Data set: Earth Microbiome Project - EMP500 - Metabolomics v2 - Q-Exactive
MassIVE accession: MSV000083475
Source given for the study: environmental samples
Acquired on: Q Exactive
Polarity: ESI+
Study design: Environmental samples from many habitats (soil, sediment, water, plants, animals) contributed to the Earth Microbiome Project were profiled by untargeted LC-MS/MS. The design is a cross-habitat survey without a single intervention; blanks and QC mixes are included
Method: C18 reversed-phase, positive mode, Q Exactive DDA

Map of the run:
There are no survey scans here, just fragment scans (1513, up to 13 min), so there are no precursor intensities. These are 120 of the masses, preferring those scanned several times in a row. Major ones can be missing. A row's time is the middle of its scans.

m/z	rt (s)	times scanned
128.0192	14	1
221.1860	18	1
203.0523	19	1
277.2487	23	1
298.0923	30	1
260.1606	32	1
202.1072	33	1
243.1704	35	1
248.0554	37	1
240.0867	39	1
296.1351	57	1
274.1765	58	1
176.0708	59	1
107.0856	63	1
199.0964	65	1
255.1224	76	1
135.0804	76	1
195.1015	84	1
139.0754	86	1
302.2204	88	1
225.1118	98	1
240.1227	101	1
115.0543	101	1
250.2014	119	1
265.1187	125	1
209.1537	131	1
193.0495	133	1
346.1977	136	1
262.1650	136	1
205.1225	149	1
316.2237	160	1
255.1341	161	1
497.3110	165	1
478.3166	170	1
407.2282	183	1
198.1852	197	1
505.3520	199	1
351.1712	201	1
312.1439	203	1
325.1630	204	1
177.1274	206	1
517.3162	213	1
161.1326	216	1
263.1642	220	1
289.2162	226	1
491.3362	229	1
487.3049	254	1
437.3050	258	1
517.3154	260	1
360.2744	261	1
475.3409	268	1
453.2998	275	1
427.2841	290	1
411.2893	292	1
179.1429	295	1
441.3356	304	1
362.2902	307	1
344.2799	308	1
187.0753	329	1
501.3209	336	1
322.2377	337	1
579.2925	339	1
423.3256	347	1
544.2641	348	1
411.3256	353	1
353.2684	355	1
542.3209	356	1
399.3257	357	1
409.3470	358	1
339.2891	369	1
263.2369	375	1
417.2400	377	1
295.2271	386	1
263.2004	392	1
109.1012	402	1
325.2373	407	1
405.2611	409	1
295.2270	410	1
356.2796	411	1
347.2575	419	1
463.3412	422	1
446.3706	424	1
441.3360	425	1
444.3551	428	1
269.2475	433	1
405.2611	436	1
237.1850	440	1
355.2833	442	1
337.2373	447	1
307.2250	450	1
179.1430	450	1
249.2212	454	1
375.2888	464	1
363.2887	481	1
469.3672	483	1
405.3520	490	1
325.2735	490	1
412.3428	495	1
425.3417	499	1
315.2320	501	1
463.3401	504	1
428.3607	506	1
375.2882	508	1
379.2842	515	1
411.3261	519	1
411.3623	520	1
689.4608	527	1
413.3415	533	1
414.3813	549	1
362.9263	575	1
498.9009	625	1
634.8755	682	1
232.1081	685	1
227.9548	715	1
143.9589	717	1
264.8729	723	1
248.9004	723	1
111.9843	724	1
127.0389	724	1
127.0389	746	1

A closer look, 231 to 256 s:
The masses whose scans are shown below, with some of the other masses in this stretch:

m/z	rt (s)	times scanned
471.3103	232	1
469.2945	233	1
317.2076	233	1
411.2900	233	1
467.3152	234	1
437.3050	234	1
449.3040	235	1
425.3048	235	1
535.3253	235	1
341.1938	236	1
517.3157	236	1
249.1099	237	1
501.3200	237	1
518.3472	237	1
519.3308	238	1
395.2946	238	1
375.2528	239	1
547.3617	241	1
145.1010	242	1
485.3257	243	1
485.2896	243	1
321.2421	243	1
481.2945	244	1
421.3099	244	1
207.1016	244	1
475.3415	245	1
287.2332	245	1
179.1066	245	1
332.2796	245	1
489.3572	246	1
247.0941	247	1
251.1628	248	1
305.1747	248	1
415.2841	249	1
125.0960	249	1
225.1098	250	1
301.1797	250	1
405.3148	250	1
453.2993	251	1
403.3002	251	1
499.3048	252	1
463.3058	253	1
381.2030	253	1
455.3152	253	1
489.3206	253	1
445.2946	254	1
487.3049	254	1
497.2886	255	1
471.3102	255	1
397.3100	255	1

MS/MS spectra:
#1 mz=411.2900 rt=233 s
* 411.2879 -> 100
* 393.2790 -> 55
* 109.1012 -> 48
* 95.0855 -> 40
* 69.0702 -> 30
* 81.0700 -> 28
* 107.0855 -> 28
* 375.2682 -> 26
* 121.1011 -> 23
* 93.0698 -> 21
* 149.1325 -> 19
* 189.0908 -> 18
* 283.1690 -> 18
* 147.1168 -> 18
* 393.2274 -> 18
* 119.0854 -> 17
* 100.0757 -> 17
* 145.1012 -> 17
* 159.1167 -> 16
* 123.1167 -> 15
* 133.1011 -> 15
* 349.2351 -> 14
The ion is C27H39O3+.
Peak formulas, by exact mass: 69.0702 C5H9+; 81.0700 C6H9+; 93.0698 C7H9+; 95.0855 C7H11+; 107.0855 C8H11+; 109.1012 C8H13+; 119.0854 C9H11+; 149.1325 C11H17+; 189.0908 C12H13O2+; 283.1690 C19H23O2+; 375.2682 C27H35O+ loss of 2 H2O; 393.2790 C27H37O2+ loss of H2O; 411.2879 C27H39O3+ (precursor)

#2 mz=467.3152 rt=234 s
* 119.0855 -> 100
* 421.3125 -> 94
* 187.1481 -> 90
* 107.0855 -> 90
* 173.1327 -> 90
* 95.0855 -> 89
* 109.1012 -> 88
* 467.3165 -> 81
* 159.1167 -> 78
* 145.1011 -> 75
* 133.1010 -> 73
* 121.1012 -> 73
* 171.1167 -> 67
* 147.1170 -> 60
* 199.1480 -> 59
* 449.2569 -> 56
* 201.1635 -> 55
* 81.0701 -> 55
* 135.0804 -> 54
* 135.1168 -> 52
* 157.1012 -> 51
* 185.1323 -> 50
The ion is C30H43O4+. Likely class: Prenol lipids.
Peak formulas, by exact mass: 81.0701 C6H9+; 95.0855 C7H11+; 107.0855 C8H11+; 109.1012 C8H13+; 119.0855 C9H11+; 135.0804 C9H11O+; 157.1012 C12H13+; 171.1167 C13H15+; 173.1327 C13H17+; 185.1323 C14H17+; 187.1481 C14H19+; 199.1480 C15H19+; 201.1635 C15H21+; 467.3165 C30H43O4+ (precursor)

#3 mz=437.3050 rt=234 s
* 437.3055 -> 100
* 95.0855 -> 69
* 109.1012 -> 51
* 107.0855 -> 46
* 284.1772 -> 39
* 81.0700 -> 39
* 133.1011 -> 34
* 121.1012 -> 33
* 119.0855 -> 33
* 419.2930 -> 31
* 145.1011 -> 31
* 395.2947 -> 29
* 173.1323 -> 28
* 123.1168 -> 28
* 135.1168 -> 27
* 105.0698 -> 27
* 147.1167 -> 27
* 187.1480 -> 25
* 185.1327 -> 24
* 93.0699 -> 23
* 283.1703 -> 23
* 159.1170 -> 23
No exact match. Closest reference: enoxolone, CC1(C(=O)O)CCC2(C)CCC3(C)C(=CC(=O)C4C5(C)CCC(O)C(C)(C)C5CCC43C)C2C1 ([M+H-H2O]+ 453.3363), shifted by -16.0313 (-CH4). That gives C29H41O3+. The link is tentative.
Peak formulas, by exact mass: 81.0700 C6H9+; 93.0699 C7H9+; 95.0855 C7H11+; 105.0698 C8H9+; 107.0855 C8H11+; 109.1012 C8H13+; 119.0855 C9H11+; 173.1323 C13H17+; 185.1327 C14H17+; 187.1480 C14H19+; 437.3055 C29H41O3+ (precursor)

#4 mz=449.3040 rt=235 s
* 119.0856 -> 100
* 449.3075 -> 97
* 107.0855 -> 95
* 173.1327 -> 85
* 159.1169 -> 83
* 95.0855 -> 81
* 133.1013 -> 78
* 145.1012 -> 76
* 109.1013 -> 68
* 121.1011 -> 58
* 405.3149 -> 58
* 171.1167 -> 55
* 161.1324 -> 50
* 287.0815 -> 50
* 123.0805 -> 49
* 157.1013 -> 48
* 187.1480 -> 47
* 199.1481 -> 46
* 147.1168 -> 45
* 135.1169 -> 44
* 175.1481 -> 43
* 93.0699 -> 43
Formula only (level 4): ion C30H41O3+; adduct uncertain.
Peak formulas, by exact mass: 93.0699 C7H9+; 95.0855 C7H11+; 107.0855 C8H11+; 109.1013 C8H13+; 119.0856 C9H11+; 123.0805 C8H11O+; 157.1013 C12H13+; 171.1167 C13H15+; 173.1327 C13H17+; 175.1481 C13H19+; 187.1480 C14H19+; 199.1481 C15H19+; 405.3149 C29H41O+ loss of CO2; 449.3075 C30H41O3+ (precursor)

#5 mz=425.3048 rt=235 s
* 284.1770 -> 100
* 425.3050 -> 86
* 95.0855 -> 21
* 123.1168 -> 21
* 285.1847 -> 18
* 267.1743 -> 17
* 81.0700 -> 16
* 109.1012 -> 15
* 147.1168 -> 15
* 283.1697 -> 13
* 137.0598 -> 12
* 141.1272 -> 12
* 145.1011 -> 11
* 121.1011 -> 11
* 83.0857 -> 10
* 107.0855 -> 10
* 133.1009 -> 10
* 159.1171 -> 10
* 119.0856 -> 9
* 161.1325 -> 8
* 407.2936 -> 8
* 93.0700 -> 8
The ion is C28H41O3+.
Peak formulas, by exact mass: 81.0700 C6H9+; 83.0857 C6H11+; 93.0700 C7H9+; 95.0855 C7H11+; 107.0855 C8H11+; 109.1012 C8H13+; 119.0856 C9H11+; 137.0598 C8H9O2+; 141.1272 C9H17O+; 267.1743 C19H23O+; 283.1697 C19H23O2+; 284.1770 C19H24O2+•; 285.1847 C19H25O2+; 407.2936 C28H39O2+ loss of H2O; 425.3050 C28H41O3+ (precursor)

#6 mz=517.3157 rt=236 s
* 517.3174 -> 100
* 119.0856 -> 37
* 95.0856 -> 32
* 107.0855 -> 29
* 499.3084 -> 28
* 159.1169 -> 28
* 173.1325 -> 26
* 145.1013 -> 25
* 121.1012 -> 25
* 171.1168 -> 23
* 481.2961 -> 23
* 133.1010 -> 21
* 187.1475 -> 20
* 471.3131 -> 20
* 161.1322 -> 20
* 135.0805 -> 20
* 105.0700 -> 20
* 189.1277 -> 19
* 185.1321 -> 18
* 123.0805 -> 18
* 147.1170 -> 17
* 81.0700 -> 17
The ion is C30H45O7+.
Peak formulas, by exact mass: 81.0700 C6H9+; 95.0856 C7H11+; 105.0700 C8H9+; 107.0855 C8H11+; 119.0856 C9H11+; 123.0805 C8H11O+; 135.0805 C9H11O+; 171.1168 C13H15+; 173.1325 C13H17+; 185.1321 C14H17+; 187.1475 C14H19+; 189.1277 C13H17O+; 481.2961 C30H41O5+ loss of 2 H2O; 517.3174 C30H45O7+ (precursor)

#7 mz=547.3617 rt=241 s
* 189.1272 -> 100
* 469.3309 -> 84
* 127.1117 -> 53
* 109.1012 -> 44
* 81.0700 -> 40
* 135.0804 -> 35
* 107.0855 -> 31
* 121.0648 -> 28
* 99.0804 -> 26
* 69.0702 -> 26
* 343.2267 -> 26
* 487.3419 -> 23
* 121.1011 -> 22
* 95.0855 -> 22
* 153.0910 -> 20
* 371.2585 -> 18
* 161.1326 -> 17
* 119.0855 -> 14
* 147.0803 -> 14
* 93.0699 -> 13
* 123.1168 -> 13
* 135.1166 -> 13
Best ion formula, uncertain: C32H51O7+.
Peak formulas, by exact mass: 69.0702 C5H9+; 81.0700 C6H9+; 93.0699 C7H9+; 95.0855 C7H11+; 99.0804 C6H11O+; 107.0855 C8H11+; 109.1012 C8H13+; 119.0855 C9H11+; 121.0648 C8H9O+; 127.1117 C8H15O+; 135.0804 C9H11O+; 147.0803 C10H11O+; 153.0910 C9H13O2+; 189.1272 C13H17O+; 343.2267 C22H31O3+; 371.2585 C24H35O3+; 469.3309 C30H45O4+ loss of C2H6O3; 487.3419 C30H47O5+ loss of C2H4O2

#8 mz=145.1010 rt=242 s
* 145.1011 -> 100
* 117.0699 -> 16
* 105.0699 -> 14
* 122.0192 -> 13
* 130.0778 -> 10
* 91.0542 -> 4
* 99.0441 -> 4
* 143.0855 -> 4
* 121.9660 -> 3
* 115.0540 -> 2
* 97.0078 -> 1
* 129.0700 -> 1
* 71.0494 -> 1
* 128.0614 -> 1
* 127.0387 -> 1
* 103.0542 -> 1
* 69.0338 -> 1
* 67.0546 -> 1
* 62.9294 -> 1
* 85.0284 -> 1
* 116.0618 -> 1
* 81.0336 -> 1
The ion is C11H13+.
Peak formulas, by exact mass: 67.0546 C5H7+ loss of C6H6; 91.0542 C7H7+ loss of C4H6; 103.0542 C8H7+ loss of C3H6; 105.0699 C8H9+ loss of C3H4; 115.0540 C9H7+ loss of C2H6; 117.0699 C9H9+ loss of C2H4; 129.0700 C10H9+ loss of CH4; 130.0778 C10H10+•
Structure candidates for C11H14O [M+H-H2O]+, most likely first: 4% 4-methyl-1,2,3,4-tetrahydronaphthalen-1-ol, CC1CCC(O)c2ccccc21; 4% 1-methyl-3,4-dihydro-2H-naphthalen-1-ol, CC1(O)CCCc2ccccc21; 3% 2,2-dimethyl-1,3-dihydroinden-1-ol, CC1(C)Cc2ccccc2C1O; 89% something else

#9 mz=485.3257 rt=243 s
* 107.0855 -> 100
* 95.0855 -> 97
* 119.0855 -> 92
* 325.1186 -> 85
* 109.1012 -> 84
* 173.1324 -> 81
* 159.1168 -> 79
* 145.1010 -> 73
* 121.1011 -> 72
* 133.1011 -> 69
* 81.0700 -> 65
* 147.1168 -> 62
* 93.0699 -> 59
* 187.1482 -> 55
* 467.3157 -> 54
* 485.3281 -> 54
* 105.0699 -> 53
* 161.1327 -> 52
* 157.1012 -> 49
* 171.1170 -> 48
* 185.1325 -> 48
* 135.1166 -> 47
The ion is C30H45O5+. Likely class: Prenol lipids.
Peak formulas, by exact mass: 81.0700 C6H9+; 93.0699 C7H9+; 95.0855 C7H11+; 105.0699 C8H9+; 107.0855 C8H11+; 109.1012 C8H13+; 119.0855 C9H11+; 157.1012 C12H13+; 171.1170 C13H15+; 173.1324 C13H17+; 185.1325 C14H17+; 187.1482 C14H19+; 467.3157 C30H43O4+ loss of H2O; 485.3281 C30H45O5+ (precursor)

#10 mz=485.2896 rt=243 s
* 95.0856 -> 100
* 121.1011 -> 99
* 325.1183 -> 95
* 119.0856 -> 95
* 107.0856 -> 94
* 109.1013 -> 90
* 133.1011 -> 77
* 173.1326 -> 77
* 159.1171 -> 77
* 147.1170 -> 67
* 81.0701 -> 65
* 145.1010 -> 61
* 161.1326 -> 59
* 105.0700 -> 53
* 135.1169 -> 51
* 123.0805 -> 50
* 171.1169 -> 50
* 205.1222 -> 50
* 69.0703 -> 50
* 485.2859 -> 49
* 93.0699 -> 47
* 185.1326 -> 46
The ion is C29H41O6+.
Peak formulas, by exact mass: 69.0703 C5H9+; 81.0701 C6H9+; 93.0699 C7H9+; 95.0856 C7H11+; 105.0700 C8H9+; 107.0856 C8H11+; 109.1013 C8H13+; 119.0856 C9H11+; 123.0805 C8H11O+; 171.1169 C13H15+; 173.1326 C13H17+; 185.1326 C14H17+; 205.1222 C13H17O2+; 485.2859 C29H41O6+ (precursor)

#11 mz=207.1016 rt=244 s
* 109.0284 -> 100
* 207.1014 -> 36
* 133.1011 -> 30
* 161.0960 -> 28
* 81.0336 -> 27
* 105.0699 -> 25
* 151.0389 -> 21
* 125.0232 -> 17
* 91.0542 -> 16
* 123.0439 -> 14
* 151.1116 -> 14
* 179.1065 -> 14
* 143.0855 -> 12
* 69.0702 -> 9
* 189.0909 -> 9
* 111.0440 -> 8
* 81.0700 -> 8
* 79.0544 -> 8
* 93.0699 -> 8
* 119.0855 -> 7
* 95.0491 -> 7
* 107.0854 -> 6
The ion is C12H15O3+.
Peak formulas, by exact mass: 69.0702 C5H9+; 79.0544 C6H7+; 81.0336 C5H5O+; 81.0700 C6H9+; 91.0542 C7H7+; 93.0699 C7H9+; 95.0491 C6H7O+; 105.0699 C8H9+; 107.0854 C8H11+; 109.0284 C6H5O2+ loss of C6H10O; 111.0440 C6H7O2+ loss of C6H8O; 119.0855 C9H11+ loss of C3H4O3; 123.0439 C7H7O2+ loss of C5H8O; 125.0232 C6H5O3+ loss of C6H10; 143.0855 C11H11+ loss of CH2O2 + H2O; 151.0389 C8H7O3+ loss of C4H8; 151.1116 C10H15O+ loss of C2O2; 161.0960 C11H13O+ loss of CH2O2; 179.1065 C11H15O2+ loss of CO; 189.0909 C12H13O2+ loss of H2O; 207.1014 C12H15O3+ (precursor)

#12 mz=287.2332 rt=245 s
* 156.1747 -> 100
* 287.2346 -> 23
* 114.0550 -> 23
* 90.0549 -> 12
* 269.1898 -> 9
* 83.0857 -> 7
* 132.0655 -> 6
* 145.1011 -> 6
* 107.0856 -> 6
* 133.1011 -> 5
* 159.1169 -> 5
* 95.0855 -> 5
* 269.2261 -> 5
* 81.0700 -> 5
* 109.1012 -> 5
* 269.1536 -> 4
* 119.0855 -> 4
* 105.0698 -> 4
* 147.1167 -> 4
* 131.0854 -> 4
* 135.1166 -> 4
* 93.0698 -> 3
Ion C15H31N2O3+, likely [M+H]+ of C15H30N2O3; structure open. Likely class: Carboxylic acids and derivatives.
Peak formulas, by exact mass: 81.0700 C6H9+; 83.0857 C6H11+; 90.0549 C3H8NO2+; 95.0855 C7H11+; 107.0856 C8H11+; 109.1012 C8H13+; 114.0550 C5H8NO2+; 132.0655 C5H10NO3+; 156.1747 C10H22N+; 287.2346 C15H31N2O3+ (precursor)

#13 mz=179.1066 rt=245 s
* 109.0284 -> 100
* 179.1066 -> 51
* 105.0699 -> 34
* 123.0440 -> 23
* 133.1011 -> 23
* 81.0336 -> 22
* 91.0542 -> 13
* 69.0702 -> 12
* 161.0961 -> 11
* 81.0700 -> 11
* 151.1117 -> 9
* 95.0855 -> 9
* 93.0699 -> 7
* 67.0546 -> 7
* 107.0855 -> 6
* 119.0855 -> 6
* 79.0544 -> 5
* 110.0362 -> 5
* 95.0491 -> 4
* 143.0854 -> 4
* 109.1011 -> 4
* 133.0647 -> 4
The ion is C11H15O2+.
Peak formulas, by exact mass: 67.0546 C5H7+; 69.0702 C5H9+; 79.0544 C6H7+; 81.0336 C5H5O+ loss of C6H10O; 81.0700 C6H9+ loss of C5H6O2; 91.0542 C7H7+ loss of C4H8O2; 93.0699 C7H9+ loss of C4H6O2; 95.0491 C6H7O+ loss of C5H8O; 95.0855 C7H11+ loss of C4H4O2; 105.0699 C8H9+ loss of C3H6O2; 107.0855 C8H11+ loss of C3H4O2; 109.0284 C6H5O2+ loss of C5H10; 119.0855 C9H11+ loss of C2H4O2; 123.0440 C7H7O2+ loss of C4H8; 151.1117 C10H15O+ loss of CO; 161.0961 C11H13O+ loss of H2O; 179.1066 C11H15O2+ (precursor)

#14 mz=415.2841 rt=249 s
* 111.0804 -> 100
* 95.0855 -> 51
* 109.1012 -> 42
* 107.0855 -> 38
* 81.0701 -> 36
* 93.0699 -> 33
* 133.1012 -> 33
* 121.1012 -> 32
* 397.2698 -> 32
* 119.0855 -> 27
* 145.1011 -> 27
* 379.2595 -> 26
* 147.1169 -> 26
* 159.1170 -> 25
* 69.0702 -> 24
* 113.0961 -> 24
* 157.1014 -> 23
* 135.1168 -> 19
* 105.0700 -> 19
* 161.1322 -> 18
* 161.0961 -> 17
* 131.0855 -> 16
The ion is C26H39O4+.
Peak formulas, by exact mass: 69.0702 C5H9+; 81.0701 C6H9+; 93.0699 C7H9+; 95.0855 C7H11+; 105.0700 C8H9+; 107.0855 C8H11+; 109.1012 C8H13+; 111.0804 C7H11O+; 113.0961 C7H13O+; 119.0855 C9H11+; 157.1014 C12H13+; 161.0961 C11H13O+

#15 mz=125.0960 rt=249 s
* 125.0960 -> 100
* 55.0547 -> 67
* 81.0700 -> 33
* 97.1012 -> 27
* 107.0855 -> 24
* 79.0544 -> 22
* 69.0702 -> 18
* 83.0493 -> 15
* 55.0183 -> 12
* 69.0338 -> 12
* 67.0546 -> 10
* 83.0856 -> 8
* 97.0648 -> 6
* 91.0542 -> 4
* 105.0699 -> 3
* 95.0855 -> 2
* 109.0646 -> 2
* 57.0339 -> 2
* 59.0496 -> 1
The ion is C8H13O+.
Peak formulas, by exact mass: 55.0183 C3H3O+ loss of C5H10; 55.0547 C4H7+ loss of C4H6O; 67.0546 C5H7+ loss of C3H6O; 69.0338 C4H5O+ loss of C4H8; 69.0702 C5H9+ loss of C3H4O; 79.0544 C6H7+ loss of C2H6O; 81.0700 C6H9+ loss of C2H4O; 83.0493 C5H7O+ loss of C3H6; 83.0856 C6H11+ loss of C2H2O; 91.0542 C7H7+; 97.0648 C6H9O+ loss of C2H4; 97.1012 C7H13+ loss of CO; 107.0855 C8H11+ loss of H2O; 125.0960 C8H13O+ (precursor)

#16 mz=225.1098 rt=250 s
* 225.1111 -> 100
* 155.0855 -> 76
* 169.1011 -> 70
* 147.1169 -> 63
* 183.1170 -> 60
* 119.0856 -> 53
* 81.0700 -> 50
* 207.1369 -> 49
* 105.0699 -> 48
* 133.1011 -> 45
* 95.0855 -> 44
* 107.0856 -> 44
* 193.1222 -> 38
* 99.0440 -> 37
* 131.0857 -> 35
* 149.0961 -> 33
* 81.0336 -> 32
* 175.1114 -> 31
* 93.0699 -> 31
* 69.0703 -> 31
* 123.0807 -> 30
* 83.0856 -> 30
Ion C10H18NaO4+, likely [M+Na]+ of C10H18O4; structure open. This scan alone may not settle the call.
Peak formulas, by exact mass: 69.0703 C5H9+; 81.0336 C5H5O+; 81.0700 C6H9+; 83.0856 C6H11+; 93.0699 C7H9+; 95.0855 C7H11+; 99.0440 C5H7O2+; 105.0699 C8H9+; 107.0856 C8H11+; 119.0856 C9H11+; 123.0807 C8H11O+; 149.0961 C10H13O+; 225.1111 C10H18NaO4+ (precursor)

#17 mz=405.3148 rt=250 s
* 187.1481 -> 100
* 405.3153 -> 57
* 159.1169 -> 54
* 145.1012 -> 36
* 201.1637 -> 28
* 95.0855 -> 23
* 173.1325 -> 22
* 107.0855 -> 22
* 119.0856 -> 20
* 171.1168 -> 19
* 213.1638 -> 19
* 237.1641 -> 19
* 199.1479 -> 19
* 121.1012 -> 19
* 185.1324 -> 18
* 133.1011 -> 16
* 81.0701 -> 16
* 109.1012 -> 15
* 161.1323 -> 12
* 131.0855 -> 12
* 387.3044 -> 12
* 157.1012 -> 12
The ion is C29H41O+.
Peak formulas, by exact mass: 81.0701 C6H9+; 95.0855 C7H11+; 107.0855 C8H11+; 109.1012 C8H13+; 119.0856 C9H11+; 157.1012 C12H13+; 171.1168 C13H15+; 173.1325 C13H17+; 185.1324 C14H17+; 187.1481 C14H19+; 199.1479 C15H19+; 201.1637 C15H21+; 213.1638 C16H21+; 237.1641 C18H21+; 387.3044 C29H39+ loss of H2O; 405.3153 C29H41O+ (precursor)

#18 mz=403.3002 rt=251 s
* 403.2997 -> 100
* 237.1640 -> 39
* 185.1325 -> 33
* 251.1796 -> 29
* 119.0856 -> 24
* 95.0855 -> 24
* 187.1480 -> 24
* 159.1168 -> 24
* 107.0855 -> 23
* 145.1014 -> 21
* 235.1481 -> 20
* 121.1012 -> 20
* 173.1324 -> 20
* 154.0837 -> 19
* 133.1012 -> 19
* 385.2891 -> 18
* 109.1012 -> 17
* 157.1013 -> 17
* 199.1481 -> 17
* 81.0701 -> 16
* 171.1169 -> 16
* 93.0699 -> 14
Best ion formula, uncertain: C29H39O+. This ion alone may not settle the call.
Peak formulas, by exact mass: 81.0701 C6H9+; 93.0699 C7H9+; 95.0855 C7H11+; 107.0855 C8H11+; 109.1012 C8H13+; 119.0856 C9H11+; 157.1013 C12H13+; 171.1169 C13H15+; 173.1324 C13H17+; 185.1325 C14H17+; 187.1480 C14H19+; 199.1481 C15H19+; 235.1481 C18H19+; 237.1640 C18H21+; 251.1796 C19H23+; 385.2891 C29H37+ loss of H2O; 403.2997 C29H39O+ (precursor)

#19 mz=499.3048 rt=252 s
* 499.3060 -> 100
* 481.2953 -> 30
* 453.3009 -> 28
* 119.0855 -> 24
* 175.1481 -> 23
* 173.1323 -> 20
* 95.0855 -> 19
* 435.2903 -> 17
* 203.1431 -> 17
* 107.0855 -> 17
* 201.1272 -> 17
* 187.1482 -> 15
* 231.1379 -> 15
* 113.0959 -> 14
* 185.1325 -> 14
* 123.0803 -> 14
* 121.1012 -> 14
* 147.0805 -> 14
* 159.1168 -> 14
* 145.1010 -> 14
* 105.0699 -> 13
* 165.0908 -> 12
The ion is C30H43O6+.
Peak formulas, by exact mass: 95.0855 C7H11+; 105.0699 C8H9+; 107.0855 C8H11+; 113.0959 C7H13O+; 119.0855 C9H11+; 123.0803 C8H11O+; 147.0805 C10H11O+; 165.0908 C10H13O2+; 173.1323 C13H17+; 175.1481 C13H19+; 185.1325 C14H17+; 187.1482 C14H19+; 201.1272 C14H17O+; 203.1431 C14H19O+; 231.1379 C15H19O2+; 435.2903 C29H39O3+ loss of CH2O2 + H2O; 453.3009 C29H41O4+ loss of CH2O2; 481.2953 C30H41O5+ loss of H2O; 499.3060 C30H43O6+ (precursor)

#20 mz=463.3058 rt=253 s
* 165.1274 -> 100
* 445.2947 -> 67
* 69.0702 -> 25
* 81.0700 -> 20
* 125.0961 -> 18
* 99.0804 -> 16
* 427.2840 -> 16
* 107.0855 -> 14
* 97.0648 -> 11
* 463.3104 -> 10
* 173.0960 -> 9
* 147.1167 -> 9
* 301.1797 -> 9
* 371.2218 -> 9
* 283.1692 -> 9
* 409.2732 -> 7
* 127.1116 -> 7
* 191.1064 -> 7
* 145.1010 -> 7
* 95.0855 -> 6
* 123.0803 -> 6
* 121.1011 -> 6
The ion is C27H43O6+. Likely class: Steroids and steroid derivatives.
Peak formulas, by exact mass: 69.0702 C5H9+; 81.0700 C6H9+; 95.0855 C7H11+; 97.0648 C6H9O+; 99.0804 C6H11O+; 107.0855 C8H11+; 123.0803 C8H11O+; 125.0961 C8H13O+; 127.1116 C8H15O+; 165.1274 C11H17O+; 173.0960 C12H13O+; 191.1064 C12H15O2+; 301.1797 C19H25O3+; 409.2732 C27H37O3+ loss of 3 H2O; 427.2840 C27H39O4+ loss of 2 H2O; 445.2947 C27H41O5+ loss of H2O; 463.3104 C27H43O6+ (precursor)

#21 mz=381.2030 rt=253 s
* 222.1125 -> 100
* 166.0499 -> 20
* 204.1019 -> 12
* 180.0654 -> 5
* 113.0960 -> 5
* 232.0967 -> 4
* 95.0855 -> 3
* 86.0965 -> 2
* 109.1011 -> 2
The ion is C22H30NaO4+. This ion alone may not settle the call. Much of the strong signal is not assigned to this ion.

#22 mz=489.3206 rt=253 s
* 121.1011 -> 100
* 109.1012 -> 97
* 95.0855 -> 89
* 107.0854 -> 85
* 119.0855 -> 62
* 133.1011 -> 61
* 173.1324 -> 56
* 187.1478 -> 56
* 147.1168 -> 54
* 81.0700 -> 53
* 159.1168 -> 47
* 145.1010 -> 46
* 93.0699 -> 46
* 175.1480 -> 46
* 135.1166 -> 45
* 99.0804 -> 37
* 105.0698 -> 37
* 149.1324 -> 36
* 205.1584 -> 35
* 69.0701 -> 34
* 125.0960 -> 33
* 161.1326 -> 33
The ion is C29H45O6+. This scan alone may not settle the call.
Peak formulas, by exact mass: 69.0701 C5H9+; 81.0700 C6H9+; 93.0699 C7H9+; 95.0855 C7H11+; 99.0804 C6H11O+; 105.0698 C8H9+; 107.0854 C8H11+; 109.1012 C8H13+; 119.0855 C9H11+; 125.0960 C8H13O+; 149.1324 C11H17+; 173.1324 C13H17+; 175.1480 C13H19+; 187.1478 C14H19+; 205.1584 C14H21O+

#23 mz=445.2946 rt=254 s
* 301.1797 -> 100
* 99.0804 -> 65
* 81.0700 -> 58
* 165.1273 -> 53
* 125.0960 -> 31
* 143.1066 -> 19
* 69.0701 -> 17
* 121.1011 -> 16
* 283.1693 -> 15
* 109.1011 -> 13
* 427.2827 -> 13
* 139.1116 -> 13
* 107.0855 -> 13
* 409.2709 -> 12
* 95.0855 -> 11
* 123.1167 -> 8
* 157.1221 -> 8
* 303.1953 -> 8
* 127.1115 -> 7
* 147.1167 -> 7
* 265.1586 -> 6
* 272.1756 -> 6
The ion is C27H41O5+. Likely class: Steroids and steroid derivatives.
Peak formulas, by exact mass: 69.0701 C5H9+; 81.0700 C6H9+; 95.0855 C7H11+; 99.0804 C6H11O+; 107.0855 C8H11+; 109.1011 C8H13+; 125.0960 C8H13O+; 127.1115 C8H15O+; 139.1116 C9H15O+; 143.1066 C8H15O2+; 157.1221 C9H17O2+; 165.1273 C11H17O+; 283.1693 C19H23O2+; 301.1797 C19H25O3+; 303.1953 C19H27O3+

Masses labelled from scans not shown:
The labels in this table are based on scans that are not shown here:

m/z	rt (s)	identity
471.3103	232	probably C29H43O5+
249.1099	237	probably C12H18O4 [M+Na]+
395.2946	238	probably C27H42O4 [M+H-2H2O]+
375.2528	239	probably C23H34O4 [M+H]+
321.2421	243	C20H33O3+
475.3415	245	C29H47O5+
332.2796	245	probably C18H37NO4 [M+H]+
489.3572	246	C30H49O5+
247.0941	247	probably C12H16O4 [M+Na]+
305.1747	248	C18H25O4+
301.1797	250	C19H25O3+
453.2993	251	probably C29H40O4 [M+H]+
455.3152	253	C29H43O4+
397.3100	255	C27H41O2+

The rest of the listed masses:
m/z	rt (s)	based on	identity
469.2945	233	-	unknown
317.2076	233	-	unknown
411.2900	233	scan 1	C27H39O3+
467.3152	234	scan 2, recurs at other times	C30H43O4+ (perhaps background, or a peak's tail)
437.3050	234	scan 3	C29H41O3+
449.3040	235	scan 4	C30H41O3+
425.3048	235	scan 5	C28H41O3+
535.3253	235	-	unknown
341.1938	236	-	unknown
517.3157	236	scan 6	C30H45O7+
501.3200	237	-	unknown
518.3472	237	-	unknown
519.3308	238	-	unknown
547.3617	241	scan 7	tentatively C32H51O7+
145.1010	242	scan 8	C11H13+
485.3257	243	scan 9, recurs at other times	C30H45O5+ (perhaps background, or a peak's tail)
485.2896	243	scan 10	C29H41O6+
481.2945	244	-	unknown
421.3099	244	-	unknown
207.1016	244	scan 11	C12H15O3+
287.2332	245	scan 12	probably C15H30N2O3 [M+H]+
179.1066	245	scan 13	C11H15O2+
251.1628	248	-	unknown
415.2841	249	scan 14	C26H39O4+
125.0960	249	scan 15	C8H13O+
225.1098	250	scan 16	probably C10H18O4 [M+Na]+
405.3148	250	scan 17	C29H41O+
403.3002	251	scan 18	tentatively C29H39O+
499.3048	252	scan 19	C30H43O6+
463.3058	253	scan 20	C27H43O6+
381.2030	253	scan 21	probably C22H30NaO4+ (the spectrum may be mixed)
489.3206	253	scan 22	probably C29H45O6+
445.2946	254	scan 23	C27H41O5+
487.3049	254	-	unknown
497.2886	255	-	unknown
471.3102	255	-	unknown